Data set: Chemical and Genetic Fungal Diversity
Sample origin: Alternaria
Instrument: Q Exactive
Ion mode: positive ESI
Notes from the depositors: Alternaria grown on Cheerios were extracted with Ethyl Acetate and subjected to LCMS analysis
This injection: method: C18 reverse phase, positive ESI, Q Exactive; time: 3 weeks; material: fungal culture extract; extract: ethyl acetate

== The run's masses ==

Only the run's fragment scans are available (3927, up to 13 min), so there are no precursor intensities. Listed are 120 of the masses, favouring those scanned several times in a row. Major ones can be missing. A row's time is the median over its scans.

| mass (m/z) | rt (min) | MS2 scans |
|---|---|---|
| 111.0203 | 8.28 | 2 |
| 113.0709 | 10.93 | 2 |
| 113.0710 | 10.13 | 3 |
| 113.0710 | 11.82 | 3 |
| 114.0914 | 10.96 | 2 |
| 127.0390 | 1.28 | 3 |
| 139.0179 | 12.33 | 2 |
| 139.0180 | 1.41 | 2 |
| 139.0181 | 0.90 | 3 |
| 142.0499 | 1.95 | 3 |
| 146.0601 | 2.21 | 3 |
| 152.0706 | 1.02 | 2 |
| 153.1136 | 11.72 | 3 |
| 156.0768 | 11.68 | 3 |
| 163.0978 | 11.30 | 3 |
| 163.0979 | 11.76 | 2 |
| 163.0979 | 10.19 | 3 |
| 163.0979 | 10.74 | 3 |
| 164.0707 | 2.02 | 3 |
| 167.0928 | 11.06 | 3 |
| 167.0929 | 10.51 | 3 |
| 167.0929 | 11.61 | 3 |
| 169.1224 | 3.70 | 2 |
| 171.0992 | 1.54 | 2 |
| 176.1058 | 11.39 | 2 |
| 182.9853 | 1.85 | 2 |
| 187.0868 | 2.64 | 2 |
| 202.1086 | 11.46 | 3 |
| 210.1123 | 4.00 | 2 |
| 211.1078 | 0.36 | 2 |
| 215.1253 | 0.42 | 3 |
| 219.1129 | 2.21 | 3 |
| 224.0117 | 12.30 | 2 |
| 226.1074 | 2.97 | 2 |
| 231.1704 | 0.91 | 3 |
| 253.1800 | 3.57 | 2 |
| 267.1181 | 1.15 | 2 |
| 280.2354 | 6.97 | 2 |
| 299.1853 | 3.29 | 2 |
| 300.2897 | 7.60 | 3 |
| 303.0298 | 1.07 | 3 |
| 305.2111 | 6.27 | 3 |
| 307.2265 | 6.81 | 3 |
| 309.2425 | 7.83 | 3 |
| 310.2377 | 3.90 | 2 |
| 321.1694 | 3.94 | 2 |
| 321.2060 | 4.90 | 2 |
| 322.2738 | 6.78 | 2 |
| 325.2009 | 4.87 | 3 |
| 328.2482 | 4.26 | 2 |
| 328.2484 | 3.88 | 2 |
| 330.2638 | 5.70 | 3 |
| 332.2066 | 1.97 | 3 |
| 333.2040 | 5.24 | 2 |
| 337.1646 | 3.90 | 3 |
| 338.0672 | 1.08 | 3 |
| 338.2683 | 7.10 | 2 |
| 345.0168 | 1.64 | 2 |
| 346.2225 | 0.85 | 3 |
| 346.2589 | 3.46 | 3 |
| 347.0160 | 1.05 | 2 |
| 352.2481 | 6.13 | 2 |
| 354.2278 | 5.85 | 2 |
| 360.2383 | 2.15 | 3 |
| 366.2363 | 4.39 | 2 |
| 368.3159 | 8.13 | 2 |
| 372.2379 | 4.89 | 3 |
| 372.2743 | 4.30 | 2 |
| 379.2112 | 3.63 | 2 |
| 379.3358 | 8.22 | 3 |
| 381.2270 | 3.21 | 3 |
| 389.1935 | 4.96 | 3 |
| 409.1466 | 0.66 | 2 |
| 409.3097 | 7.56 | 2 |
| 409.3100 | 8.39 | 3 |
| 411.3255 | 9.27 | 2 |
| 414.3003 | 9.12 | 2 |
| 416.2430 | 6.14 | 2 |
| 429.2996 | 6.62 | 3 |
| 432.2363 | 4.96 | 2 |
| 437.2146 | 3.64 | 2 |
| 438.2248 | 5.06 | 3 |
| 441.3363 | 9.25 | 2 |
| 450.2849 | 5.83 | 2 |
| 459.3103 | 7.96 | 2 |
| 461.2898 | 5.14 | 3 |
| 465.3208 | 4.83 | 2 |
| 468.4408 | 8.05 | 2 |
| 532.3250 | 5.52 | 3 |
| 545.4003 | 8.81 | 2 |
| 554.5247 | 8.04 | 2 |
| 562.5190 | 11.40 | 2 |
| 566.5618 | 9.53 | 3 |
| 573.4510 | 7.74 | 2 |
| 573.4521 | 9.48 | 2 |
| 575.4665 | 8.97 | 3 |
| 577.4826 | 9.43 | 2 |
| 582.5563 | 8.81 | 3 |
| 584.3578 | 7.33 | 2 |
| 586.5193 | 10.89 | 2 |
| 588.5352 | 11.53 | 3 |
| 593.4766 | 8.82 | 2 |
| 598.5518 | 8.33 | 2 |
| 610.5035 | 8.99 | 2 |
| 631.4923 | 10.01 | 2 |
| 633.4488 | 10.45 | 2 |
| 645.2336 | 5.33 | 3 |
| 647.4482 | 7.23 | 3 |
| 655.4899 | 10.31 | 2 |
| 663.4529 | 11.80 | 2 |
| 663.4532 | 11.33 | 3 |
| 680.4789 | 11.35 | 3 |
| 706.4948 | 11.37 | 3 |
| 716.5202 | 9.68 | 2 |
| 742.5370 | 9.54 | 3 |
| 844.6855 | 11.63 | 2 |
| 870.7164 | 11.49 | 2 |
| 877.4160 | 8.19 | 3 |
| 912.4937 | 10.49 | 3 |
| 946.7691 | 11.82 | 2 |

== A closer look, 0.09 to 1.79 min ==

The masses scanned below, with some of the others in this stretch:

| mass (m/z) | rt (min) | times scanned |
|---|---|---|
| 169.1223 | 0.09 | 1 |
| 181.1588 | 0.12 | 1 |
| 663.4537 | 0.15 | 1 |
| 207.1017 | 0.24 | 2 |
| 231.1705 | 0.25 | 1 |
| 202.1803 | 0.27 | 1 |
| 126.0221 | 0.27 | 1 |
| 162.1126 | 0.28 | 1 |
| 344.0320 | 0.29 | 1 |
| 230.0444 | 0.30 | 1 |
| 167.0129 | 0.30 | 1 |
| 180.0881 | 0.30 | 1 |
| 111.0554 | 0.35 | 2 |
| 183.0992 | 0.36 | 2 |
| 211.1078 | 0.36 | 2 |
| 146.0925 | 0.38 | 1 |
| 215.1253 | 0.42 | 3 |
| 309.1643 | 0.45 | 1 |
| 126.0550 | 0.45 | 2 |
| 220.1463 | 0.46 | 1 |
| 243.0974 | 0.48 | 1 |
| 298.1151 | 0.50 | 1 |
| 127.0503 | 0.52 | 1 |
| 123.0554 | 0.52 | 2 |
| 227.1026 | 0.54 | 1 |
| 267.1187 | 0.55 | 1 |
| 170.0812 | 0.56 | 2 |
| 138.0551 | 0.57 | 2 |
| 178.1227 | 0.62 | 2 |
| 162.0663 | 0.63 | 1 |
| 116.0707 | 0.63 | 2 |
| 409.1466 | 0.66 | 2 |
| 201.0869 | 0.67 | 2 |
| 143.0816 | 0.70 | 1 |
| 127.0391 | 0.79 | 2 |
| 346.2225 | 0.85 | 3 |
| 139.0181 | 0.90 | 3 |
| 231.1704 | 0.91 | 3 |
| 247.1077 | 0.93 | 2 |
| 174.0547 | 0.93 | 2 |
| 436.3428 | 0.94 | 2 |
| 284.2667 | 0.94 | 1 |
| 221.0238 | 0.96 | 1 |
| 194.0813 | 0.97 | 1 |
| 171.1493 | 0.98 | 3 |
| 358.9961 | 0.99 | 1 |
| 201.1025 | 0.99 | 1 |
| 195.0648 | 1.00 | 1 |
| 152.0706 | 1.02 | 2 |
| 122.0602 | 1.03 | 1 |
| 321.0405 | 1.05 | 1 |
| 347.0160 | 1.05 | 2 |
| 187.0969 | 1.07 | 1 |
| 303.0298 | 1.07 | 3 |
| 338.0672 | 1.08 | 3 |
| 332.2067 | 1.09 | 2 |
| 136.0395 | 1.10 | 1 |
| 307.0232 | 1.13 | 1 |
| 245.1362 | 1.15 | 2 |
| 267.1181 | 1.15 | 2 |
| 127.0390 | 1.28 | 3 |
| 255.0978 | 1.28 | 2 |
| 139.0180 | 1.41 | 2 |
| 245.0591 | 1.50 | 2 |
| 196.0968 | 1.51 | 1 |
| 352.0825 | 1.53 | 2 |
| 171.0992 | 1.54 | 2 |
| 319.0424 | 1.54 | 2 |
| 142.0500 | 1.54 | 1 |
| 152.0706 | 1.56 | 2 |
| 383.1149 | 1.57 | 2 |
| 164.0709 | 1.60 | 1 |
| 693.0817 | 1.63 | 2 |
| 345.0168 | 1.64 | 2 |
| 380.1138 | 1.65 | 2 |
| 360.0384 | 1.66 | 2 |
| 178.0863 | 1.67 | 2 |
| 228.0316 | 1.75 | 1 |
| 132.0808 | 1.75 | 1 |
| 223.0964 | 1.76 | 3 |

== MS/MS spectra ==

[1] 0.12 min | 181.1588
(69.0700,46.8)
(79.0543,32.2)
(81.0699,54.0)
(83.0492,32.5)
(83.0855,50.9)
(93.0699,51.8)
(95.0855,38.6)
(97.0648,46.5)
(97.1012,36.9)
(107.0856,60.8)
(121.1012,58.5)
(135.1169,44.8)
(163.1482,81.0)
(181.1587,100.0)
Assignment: Ion formula C12H21O+; adduct and structure open. (p = 1.00).
Assigned peaks: m/z 69.0700 C5H9+ | m/z 79.0543 C6H7+ | m/z 81.0699 C6H9+ | m/z 83.0492 C5H7O+ (loss of C7H14) | m/z 83.0855 C6H11+ (loss of C6H10O) | m/z 93.0699 C7H9+ (loss of C5H12O) | m/z 95.0855 C7H11+ (loss of C5H10O) | m/z 97.0648 C6H9O+ (loss of C6H12) | m/z 97.1012 C7H13+ (loss of C5H8O) | m/z 107.0856 C8H11+ (loss of C4H10O) | m/z 163.1482 C12H19+ (loss of H2O) | m/z 181.1587 precursor

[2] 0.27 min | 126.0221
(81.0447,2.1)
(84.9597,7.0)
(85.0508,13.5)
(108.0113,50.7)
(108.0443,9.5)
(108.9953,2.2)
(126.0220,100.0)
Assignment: [M+H]+ of C2H7NO3S: Taurine, NCCS(=O)(=O)O. (p = 0.93). Class: Organic sulfonic acids and derivatives.
Ranked candidates for C2H7NO3S [M+H]+: 0.93 Taurine, NCCS(=O)(=O)O | 0.07 other
Assigned peaks: m/z 108.0113 C2H6NO2S+ (loss of H2O) | m/z 108.9953 C2H5O3S+ (loss of NH3) | m/z 126.0220 precursor

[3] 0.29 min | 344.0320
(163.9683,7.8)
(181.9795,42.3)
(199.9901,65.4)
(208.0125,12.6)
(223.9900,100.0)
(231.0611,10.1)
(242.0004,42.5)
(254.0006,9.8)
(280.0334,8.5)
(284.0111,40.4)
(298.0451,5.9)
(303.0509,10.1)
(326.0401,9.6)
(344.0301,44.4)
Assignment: Losses from the precursor: C2H4O2 to 284.0111, C6H10O5 to 181.9795. No formula scored well. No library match.

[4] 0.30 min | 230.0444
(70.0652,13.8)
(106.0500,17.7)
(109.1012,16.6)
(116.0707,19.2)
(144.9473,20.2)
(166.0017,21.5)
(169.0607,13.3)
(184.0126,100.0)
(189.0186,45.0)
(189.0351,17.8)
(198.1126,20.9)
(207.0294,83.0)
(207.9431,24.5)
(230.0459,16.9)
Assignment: Small ions: 169.0607 C7H9N2O3+, 116.0707 C5H10NO2+, 106.0500 C3H8NO3+, 70.0652 C4H8N+. No formula scored well. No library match.

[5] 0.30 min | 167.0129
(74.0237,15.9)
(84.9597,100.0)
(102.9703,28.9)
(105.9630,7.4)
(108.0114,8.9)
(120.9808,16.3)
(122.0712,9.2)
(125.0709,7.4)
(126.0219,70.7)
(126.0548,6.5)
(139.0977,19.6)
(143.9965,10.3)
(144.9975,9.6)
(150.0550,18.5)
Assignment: Likely inorganic or metal-containing ion. A better scan would help confirm this. (p = 0.78)

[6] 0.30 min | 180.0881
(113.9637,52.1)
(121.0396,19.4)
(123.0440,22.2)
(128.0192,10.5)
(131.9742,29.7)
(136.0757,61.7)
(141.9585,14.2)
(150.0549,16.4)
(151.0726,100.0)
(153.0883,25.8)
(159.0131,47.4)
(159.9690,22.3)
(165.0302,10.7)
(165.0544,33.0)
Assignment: Small ions: 136.0757 C8H10NO+, 123.0440 C7H7O2+. Commonly read as 136.0757 (tyrosine immonium), though other structures fit. No formula scored well. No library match.

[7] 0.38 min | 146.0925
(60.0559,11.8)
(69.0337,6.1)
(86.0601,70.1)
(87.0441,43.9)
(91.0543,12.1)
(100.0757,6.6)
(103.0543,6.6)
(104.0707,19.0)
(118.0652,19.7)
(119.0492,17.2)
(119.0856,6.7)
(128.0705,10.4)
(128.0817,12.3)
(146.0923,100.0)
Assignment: Ion C5H12N3O2+, likely [M+H]+ of C5H11N3O2; structure open. (p = 0.95). Class: Carboxylic acids and derivatives.
Assigned peaks: m/z 69.0337 C4H5O+ (loss of CH7N3O) | m/z 86.0601 C4H8NO+ (loss of CH4N2O) | m/z 87.0441 C4H7O2+ (loss of CH5N3) | m/z 104.0707 C4H10NO2+ (loss of CH2N2) | m/z 128.0817 C5H10N3O+ (loss of H2O) | m/z 146.0923 precursor

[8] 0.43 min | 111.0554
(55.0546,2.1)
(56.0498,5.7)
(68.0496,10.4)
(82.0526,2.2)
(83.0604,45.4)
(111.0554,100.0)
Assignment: Ion C5H7N2O+, likely [M+H]+ of C5H6N2O; structure open. (p = 0.96).
Assigned peaks: m/z 55.0546 C4H7+ (loss of CN2O) | m/z 56.0498 C3H6N+ (loss of C2HNO) | m/z 68.0496 C4H6N+ (loss of HNCO) | m/z 83.0604 C4H7N2+ (loss of CO) | m/z 111.0554 precursor

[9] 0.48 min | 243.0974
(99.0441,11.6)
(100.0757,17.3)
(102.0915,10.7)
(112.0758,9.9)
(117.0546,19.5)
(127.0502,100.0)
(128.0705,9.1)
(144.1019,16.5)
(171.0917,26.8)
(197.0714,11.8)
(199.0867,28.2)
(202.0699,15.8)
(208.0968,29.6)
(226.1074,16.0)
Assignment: Best ion formula, uncertain: C10H15N2O5+. A better scan would help confirm this. (p = 0.87).
Ranked candidates for C10H14N2O5 [M+H]+: 0.27 Thymidine, Cc1cn(C2CC(O)C(CO)O2)c(=O)[nH]c1=O | 0.73 other
Assigned peaks: m/z 99.0441 C5H7O2+ | m/z 100.0757 C5H10NO+ | m/z 102.0915 C5H12NO+ | m/z 112.0758 C6H10NO+ | m/z 117.0546 C5H9O3+ | m/z 127.0502 C5H7N2O2+ | m/z 128.0705 C6H10NO2+ | m/z 144.1019 C7H14NO2+ (loss of C3HNO3)

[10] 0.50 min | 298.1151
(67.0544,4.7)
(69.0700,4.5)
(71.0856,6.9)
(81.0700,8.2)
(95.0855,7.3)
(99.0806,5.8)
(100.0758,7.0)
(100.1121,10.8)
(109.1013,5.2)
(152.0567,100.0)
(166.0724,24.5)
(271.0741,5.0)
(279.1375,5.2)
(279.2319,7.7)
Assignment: Best ion formula, uncertain: C11H16N5O5+. (p = 0.53).
Assigned peaks: m/z 67.0544 C5H7+ | m/z 69.0700 C5H9+ | m/z 71.0856 C5H11+ | m/z 81.0700 C6H9+ | m/z 95.0855 C7H11+ | m/z 99.0806 C6H11O+ | m/z 100.0758 C5H10NO+ | m/z 109.1013 C8H13+ | m/z 152.0567 C5H6N5O+ | m/z 166.0724 C6H8N5O+

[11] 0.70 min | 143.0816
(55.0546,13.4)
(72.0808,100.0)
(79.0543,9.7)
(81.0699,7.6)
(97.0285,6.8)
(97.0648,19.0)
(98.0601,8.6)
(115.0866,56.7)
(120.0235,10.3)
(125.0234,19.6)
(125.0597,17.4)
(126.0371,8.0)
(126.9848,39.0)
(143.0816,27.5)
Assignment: Ion C6H11N2O2+, likely [M+H]+ of C6H10N2O2; structure open. (p = 0.98).
Ranked candidates for C6H10N2O2 [M+H]+: 0.24 AC1LGXVR, CC(C)C1NC(=O)NC1=O | 0.76 other
Assigned peaks: m/z 55.0546 C4H7+ (loss of C2H4N2O2) | m/z 72.0808 C4H10N+ (loss of C2HNO2) | m/z 97.0285 C5H5O2+ (loss of CH6N2) | m/z 98.0601 C5H8NO+ (loss of CH3NO) | m/z 115.0866 C5H11N2O+ (loss of CO) | m/z 143.0816 precursor

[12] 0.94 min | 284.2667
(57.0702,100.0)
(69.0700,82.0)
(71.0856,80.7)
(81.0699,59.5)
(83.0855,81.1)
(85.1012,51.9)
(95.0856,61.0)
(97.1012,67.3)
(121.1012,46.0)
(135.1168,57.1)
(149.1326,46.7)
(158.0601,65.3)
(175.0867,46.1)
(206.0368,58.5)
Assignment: Best ion formula, uncertain: C18H35O2+. The selected precursor is its M+1 isotope peak. (p = 0.70)

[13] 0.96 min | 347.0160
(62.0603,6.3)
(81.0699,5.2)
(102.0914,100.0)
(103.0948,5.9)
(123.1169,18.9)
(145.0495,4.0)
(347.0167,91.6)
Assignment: Small ions: 123.1169 C9H15+, 102.0914 C5H12NO+, 81.0699 C6H9+, 62.0603 C2H8NO+. No formula scored well. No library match.

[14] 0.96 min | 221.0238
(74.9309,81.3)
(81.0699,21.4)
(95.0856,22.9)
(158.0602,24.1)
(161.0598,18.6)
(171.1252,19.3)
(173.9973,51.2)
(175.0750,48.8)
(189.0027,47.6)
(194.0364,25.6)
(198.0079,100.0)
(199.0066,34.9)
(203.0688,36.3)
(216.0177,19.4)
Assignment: Reads as calcium adduct ion (CaC5H12N3O2Cl+). (p = 0.56)

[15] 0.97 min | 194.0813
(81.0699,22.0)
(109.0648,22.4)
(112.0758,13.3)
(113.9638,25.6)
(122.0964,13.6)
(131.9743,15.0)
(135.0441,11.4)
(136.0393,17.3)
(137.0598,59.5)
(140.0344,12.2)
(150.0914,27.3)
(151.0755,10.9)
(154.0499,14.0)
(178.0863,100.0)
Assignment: Ion formula C10H12NO3+; adduct and structure open. A better scan would help confirm this. (p = 0.97).
Assigned peaks: m/z 81.0699 C6H9+ | m/z 109.0648 C7H9O+ (loss of C3H3NO2) | m/z 112.0758 C6H10NO+ (loss of C4H2O2) | m/z 122.0964 C8H12N+ (loss of C2O3) | m/z 135.0441 C8H7O2+ (loss of C2H5NO) | m/z 136.0393 C7H6NO2+ (loss of C3H6O) | m/z 137.0598 C8H9O2+ (loss of C2H3NO) | m/z 140.0344 C6H6NO3+ (loss of C4H6) | m/z 150.0914 C9H12NO+ (loss of CO2) | m/z 151.0755 C9H11O2+ (loss of HNCO) | m/z 154.0499 C7H8NO3+ (loss of C3H4)

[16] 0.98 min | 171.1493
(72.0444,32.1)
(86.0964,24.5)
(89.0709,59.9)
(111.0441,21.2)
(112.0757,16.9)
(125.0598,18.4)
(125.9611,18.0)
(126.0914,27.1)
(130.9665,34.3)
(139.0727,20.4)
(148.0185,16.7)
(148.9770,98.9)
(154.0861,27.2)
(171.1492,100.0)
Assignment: Best ion formula, uncertain: C9H19N2O+.

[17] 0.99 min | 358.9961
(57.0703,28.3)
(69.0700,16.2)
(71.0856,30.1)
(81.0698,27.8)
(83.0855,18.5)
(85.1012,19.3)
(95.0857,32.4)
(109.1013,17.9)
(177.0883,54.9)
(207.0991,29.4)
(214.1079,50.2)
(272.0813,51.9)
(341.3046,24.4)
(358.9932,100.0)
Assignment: Small ions: 109.1013 C8H13+, 95.0857 C7H11+, 85.1012 C6H13+, 83.0855 C6H11+, 81.0698 C6H9+, 71.0856 C5H11+, 69.0700 C5H9+, 57.0703 C4H9+. No formula scored well. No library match.

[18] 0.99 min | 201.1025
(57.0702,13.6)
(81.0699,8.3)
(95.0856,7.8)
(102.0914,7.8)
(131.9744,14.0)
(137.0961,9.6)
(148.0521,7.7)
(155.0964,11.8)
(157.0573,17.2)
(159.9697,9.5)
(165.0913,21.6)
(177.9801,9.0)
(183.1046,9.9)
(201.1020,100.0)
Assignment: Ion formula C12H13N2O+; adduct and structure open. A better scan would help confirm this.

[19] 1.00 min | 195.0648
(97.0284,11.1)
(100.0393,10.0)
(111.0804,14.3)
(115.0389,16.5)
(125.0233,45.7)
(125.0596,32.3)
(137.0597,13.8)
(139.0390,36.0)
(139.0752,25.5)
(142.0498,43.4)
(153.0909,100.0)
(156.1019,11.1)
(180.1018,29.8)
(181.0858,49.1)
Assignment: Ion C10H11O4+, likely [M+H]+ of C10H10O4; structure open. Much of the strong signal is not assigned to this ion.

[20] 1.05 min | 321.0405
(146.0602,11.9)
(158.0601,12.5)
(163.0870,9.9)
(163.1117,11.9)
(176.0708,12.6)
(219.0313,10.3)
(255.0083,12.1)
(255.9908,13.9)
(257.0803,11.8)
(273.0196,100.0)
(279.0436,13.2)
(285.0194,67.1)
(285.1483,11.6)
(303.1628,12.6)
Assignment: [M+H]+ of C12H14Cl2N2O4; a weak lead is NC(=O)c1ccc(C(O)C(CO)NC(=O)C(Cl)Cl)cc1 or something close to it. (p = 0.51).
Ranked candidates for C12H14Cl2N2O4 [M+H]+: 0.41 NC(=O)c1ccc(C(O)C(CO)NC(=O)C(Cl)Cl)cc1 | 0.59 other
Assigned peaks: m/z 146.0602 C9H8NO+ | m/z 158.0601 C10H8NO+ | m/z 163.0870 C9H11N2O+ | m/z 163.1117 C11H15O+ | m/z 176.0708 C10H10NO2+ | m/z 219.0313 C11H8ClN2O+ | m/z 255.0083 C11H9Cl2N2O+ | m/z 273.0196 C11H11Cl2N2O2+ (loss of CH4O2) | m/z 285.0194 C12H11Cl2N2O2+ (loss of 2 H2O)

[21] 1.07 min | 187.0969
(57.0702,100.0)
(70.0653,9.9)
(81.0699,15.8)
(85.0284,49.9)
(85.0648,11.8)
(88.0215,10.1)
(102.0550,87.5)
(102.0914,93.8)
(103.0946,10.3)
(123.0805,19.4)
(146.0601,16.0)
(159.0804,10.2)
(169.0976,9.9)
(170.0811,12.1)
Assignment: Best ion formula, uncertain: C9H15O4+. Much of the strong signal is not assigned to this ion.

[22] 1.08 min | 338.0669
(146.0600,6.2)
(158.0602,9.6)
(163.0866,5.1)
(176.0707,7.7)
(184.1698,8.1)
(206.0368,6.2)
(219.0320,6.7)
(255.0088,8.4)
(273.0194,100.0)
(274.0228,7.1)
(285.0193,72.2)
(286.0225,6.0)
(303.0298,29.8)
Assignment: Comes out with scan 20, and together they fit one molecule, C12H14Cl2N2O4, as [M+H]+ there and [M+NH4]+ here. The ion is then C12H18Cl2N3O4+.
Ranked candidates for C12H14Cl2N2O4 [M+NH4]+: 0.18 NC(=O)c1ccc(C(O)C(CO)NC(=O)C(Cl)Cl)cc1 | 0.12 O=CNc1ccc(C(O)C(CO)NC(=O)C(Cl)Cl)cc1 (in silico) | 0.70 other
Assigned peaks: m/z 146.0600 C9H8NO+ | m/z 158.0602 C10H8NO+ | m/z 163.0866 C9H11N2O+ | m/z 176.0707 C10H10NO2+ | m/z 206.0368 C11H9ClNO+ | m/z 219.0320 C11H8ClN2O+ | m/z 255.0088 C11H9Cl2N2O+ | m/z 273.0194 C11H11Cl2N2O2+ | m/z 285.0193 C12H11Cl2N2O2+ (loss of 2 H2O + NH3) | m/z 303.0298 C12H13Cl2N2O3+ (loss of H2O + NH3)

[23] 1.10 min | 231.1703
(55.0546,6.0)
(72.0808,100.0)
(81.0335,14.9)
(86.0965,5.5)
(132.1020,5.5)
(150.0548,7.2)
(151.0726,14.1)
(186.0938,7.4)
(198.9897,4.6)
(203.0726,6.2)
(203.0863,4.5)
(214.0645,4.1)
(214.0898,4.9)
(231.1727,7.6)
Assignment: [M+H]+ of C11H22N2O3; a weak lead is H-Ile-Val-OH, CCC(C)C(N)C(=O)NC(C(=O)O)C(C)C or something close to it. (p = 0.58). Class: Carboxylic acids and derivatives.
Assigned peaks: m/z 55.0546 C4H7+ | m/z 72.0808 C4H10N+ | m/z 81.0335 C5H5O+ | m/z 86.0965 C5H12N+ | m/z 132.1020 C6H14NO2+ (loss of C5H9NO) | m/z 231.1727 precursor

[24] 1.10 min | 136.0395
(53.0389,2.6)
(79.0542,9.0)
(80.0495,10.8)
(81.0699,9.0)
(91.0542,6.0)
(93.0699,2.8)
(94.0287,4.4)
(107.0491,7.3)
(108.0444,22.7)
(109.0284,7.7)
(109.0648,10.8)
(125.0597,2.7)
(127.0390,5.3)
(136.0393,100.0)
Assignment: Ion formula C7H6NO2+; adduct and structure open.

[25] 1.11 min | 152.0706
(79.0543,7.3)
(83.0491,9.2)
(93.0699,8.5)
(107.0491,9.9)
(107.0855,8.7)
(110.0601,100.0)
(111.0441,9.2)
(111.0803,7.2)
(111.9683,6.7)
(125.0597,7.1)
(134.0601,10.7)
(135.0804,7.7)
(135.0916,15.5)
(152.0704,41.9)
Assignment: Ion C8H10NO2+, likely [M+H]+ of C8H9NO2; structure open. (p = 0.89).
Ranked candidates for C8H9NO2 [M+H]+: 0.26 Acetaminophen, CC(=O)Nc1ccc(O)cc1 | 0.04 3-Acetamidophenol, CC(=O)Nc1cccc(O)c1 | 0.70 other
Assigned peaks: m/z 79.0543 C6H7+ (loss of C2H3NO2) | m/z 83.0491 C5H7O+ (loss of C3H3NO) | m/z 93.0699 C7H9+ (loss of CHNO2) | m/z 107.0491 C7H7O+ (loss of CH3NO) | m/z 110.0601 C6H8NO+ (loss of C2H2O) | m/z 111.0441 C6H7O2+ (loss of C2H3N) | m/z 125.0597 C7H9O2+ (loss of HCN) | m/z 134.0601 C8H8NO+ (loss of H2O) | m/z 152.0704 precursor

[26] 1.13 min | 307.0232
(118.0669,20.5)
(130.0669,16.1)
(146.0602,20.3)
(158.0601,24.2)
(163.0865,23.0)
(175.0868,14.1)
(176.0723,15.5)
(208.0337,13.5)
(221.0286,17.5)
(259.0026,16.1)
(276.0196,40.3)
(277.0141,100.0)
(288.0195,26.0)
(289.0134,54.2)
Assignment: Likely metal adduct ion. (p = 0.56)

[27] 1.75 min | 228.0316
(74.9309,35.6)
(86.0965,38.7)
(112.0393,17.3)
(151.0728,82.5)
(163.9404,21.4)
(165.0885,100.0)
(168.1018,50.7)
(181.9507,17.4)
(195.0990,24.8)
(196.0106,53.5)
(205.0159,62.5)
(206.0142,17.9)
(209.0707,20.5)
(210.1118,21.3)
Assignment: Small ions: 112.0393 C5H6NO2+. No formula scored well. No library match.

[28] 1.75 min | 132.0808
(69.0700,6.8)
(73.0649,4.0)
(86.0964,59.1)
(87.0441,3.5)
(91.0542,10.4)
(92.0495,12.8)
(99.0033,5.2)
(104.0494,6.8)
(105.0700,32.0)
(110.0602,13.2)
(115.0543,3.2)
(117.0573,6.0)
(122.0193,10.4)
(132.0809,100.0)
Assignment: Ion formula C9H10N+; adduct and structure open.

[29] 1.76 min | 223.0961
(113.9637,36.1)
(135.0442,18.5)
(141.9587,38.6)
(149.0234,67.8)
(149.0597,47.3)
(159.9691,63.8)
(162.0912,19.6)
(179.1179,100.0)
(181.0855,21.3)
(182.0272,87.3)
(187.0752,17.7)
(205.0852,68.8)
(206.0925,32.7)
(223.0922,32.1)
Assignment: Ion C12H15O4+, likely [M+H]+ of C12H14O4; structure open. Much of the strong signal is not assigned to this ion.

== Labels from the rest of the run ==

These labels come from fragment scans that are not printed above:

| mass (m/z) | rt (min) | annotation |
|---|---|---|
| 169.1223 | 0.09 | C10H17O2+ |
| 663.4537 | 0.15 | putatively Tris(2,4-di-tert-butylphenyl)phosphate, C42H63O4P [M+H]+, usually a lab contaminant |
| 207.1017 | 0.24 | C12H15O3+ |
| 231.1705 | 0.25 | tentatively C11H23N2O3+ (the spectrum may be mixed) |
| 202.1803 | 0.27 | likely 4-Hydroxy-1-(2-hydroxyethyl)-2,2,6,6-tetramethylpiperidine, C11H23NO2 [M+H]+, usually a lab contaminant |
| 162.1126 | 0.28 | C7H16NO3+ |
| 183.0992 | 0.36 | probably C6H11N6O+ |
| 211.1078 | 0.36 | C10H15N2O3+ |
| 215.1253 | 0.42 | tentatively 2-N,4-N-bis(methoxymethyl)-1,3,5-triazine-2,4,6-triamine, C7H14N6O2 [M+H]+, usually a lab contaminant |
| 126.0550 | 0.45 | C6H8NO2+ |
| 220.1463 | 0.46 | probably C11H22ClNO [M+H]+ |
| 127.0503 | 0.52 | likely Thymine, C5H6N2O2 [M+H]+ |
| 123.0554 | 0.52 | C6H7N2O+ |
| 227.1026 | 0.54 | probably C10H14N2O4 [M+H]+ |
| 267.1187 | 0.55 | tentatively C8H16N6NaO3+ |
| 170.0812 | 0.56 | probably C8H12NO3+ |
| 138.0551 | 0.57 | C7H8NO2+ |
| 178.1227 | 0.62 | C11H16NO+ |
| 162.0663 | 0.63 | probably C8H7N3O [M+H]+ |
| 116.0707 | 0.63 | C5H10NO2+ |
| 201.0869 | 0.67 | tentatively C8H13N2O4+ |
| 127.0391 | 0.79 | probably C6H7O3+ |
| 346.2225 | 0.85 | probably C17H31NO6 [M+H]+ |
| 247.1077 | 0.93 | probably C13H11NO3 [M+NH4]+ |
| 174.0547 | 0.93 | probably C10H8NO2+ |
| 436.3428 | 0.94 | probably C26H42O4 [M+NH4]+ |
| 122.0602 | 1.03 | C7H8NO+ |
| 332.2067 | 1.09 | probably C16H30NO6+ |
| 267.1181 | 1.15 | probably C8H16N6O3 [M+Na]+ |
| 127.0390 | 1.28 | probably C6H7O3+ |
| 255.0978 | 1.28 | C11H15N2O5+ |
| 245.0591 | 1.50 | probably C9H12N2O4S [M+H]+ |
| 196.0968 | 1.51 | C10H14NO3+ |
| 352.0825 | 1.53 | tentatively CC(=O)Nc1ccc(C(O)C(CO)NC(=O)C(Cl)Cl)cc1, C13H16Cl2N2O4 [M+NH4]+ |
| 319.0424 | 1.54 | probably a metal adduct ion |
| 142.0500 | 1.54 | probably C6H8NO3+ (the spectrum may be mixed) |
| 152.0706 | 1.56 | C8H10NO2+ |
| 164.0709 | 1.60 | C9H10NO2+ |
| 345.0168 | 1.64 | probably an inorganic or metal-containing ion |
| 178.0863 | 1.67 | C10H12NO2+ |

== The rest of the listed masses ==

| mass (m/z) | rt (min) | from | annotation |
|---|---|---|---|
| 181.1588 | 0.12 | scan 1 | C12H21O+ |
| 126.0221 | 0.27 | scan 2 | Taurine, C2H7NO3S [M+H]+ |
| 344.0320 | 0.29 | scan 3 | unlabelled |
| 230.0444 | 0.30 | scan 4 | unlabelled |
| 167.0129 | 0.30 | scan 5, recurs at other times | probably an inorganic or metal-containing ion (perhaps background, or a peak's tail) |
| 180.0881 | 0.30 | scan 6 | unlabelled |
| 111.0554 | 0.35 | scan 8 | probably C5H6N2O [M+H]+ |
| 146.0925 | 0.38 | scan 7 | probably C5H11N3O2 [M+H]+ |
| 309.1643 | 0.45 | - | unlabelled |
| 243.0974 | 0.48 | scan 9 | tentatively C10H15N2O5+ |
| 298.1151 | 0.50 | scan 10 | tentatively C11H16N5O5+ |
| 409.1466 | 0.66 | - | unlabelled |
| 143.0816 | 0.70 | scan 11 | probably C6H10N2O2 [M+H]+ |
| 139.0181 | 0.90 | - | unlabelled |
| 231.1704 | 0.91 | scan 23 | tentatively H-Ile-Val-OH or an isomer, C11H22N2O3 [M+H]+ |
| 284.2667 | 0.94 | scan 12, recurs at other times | perhaps an isotope peak of C18H35O2+ (perhaps background, or a peak's tail) |
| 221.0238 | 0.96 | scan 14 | probably a calcium adduct ion |
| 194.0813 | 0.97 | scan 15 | probably C10H12NO3+ |
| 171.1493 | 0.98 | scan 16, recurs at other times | tentatively C9H19N2O+ (perhaps background, or a peak's tail) |
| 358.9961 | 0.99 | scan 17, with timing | probably [M+K]+ of the molecule that gives 321.0405 (tentatively NC(=O)c1ccc(C(O)C(CO)NC(=O)C(Cl)Cl)cc1 or an isomer) |
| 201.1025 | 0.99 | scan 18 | probably C12H13N2O+ |
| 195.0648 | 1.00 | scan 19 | probably C10H10O4 [M+H]+ (the spectrum may be mixed) |
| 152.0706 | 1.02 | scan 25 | probably C8H9NO2 [M+H]+ |
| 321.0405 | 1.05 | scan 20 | tentatively NC(=O)c1ccc(C(O)C(CO)NC(=O)C(Cl)Cl)cc1 or an isomer, C12H14Cl2N2O4 [M+H]+ |
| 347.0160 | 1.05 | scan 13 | unlabelled |
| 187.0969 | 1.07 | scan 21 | tentatively C9H15O4+ (the spectrum may be mixed) |
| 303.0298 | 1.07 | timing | probably [M+H-H2O]+ of the molecule that gives 321.0405 (tentatively NC(=O)c1ccc(C(O)C(CO)NC(=O)C(Cl)Cl)cc1 or an isomer) |
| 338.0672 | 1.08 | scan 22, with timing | probably [M+NH4]+ of the molecule that gives 321.0405 (tentatively NC(=O)c1ccc(C(O)C(CO)NC(=O)C(Cl)Cl)cc1 or an isomer) |
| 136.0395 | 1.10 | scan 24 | probably C7H6NO2+ |
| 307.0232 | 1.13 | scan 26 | probably a metal adduct ion |
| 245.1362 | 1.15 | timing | probably [M+H]+ of the molecule that gives 267.1181 (C8H16N6O3) |
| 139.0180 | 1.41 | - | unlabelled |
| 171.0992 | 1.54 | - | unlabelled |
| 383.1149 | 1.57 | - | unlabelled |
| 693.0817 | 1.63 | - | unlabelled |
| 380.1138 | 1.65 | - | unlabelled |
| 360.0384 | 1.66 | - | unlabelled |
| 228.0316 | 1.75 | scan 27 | unlabelled |
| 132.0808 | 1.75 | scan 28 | probably C9H10N+ |
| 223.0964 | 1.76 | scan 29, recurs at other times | probably C12H14O4 [M+H]+ (the spectrum may be mixed) (perhaps background, or a peak's tail) |

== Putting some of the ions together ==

- At 1.05 min, 4 masses probably come from one molecule, tentatively NC(=O)c1ccc(C(O)C(CO)NC(=O)C(Cl)Cl)cc1 or an isomer (C12H14Cl2N2O4): 321.0405 [M+H]+, 338.0672 [M+NH4]+, 358.9961 [M+K]+ and 303.0298 [M+H-H2O]+.
- At 1.15 min, 2 masses probably come from one molecule, C8H16N6O3: 267.1181 [M+Na]+ and 245.1362 [M+H]+.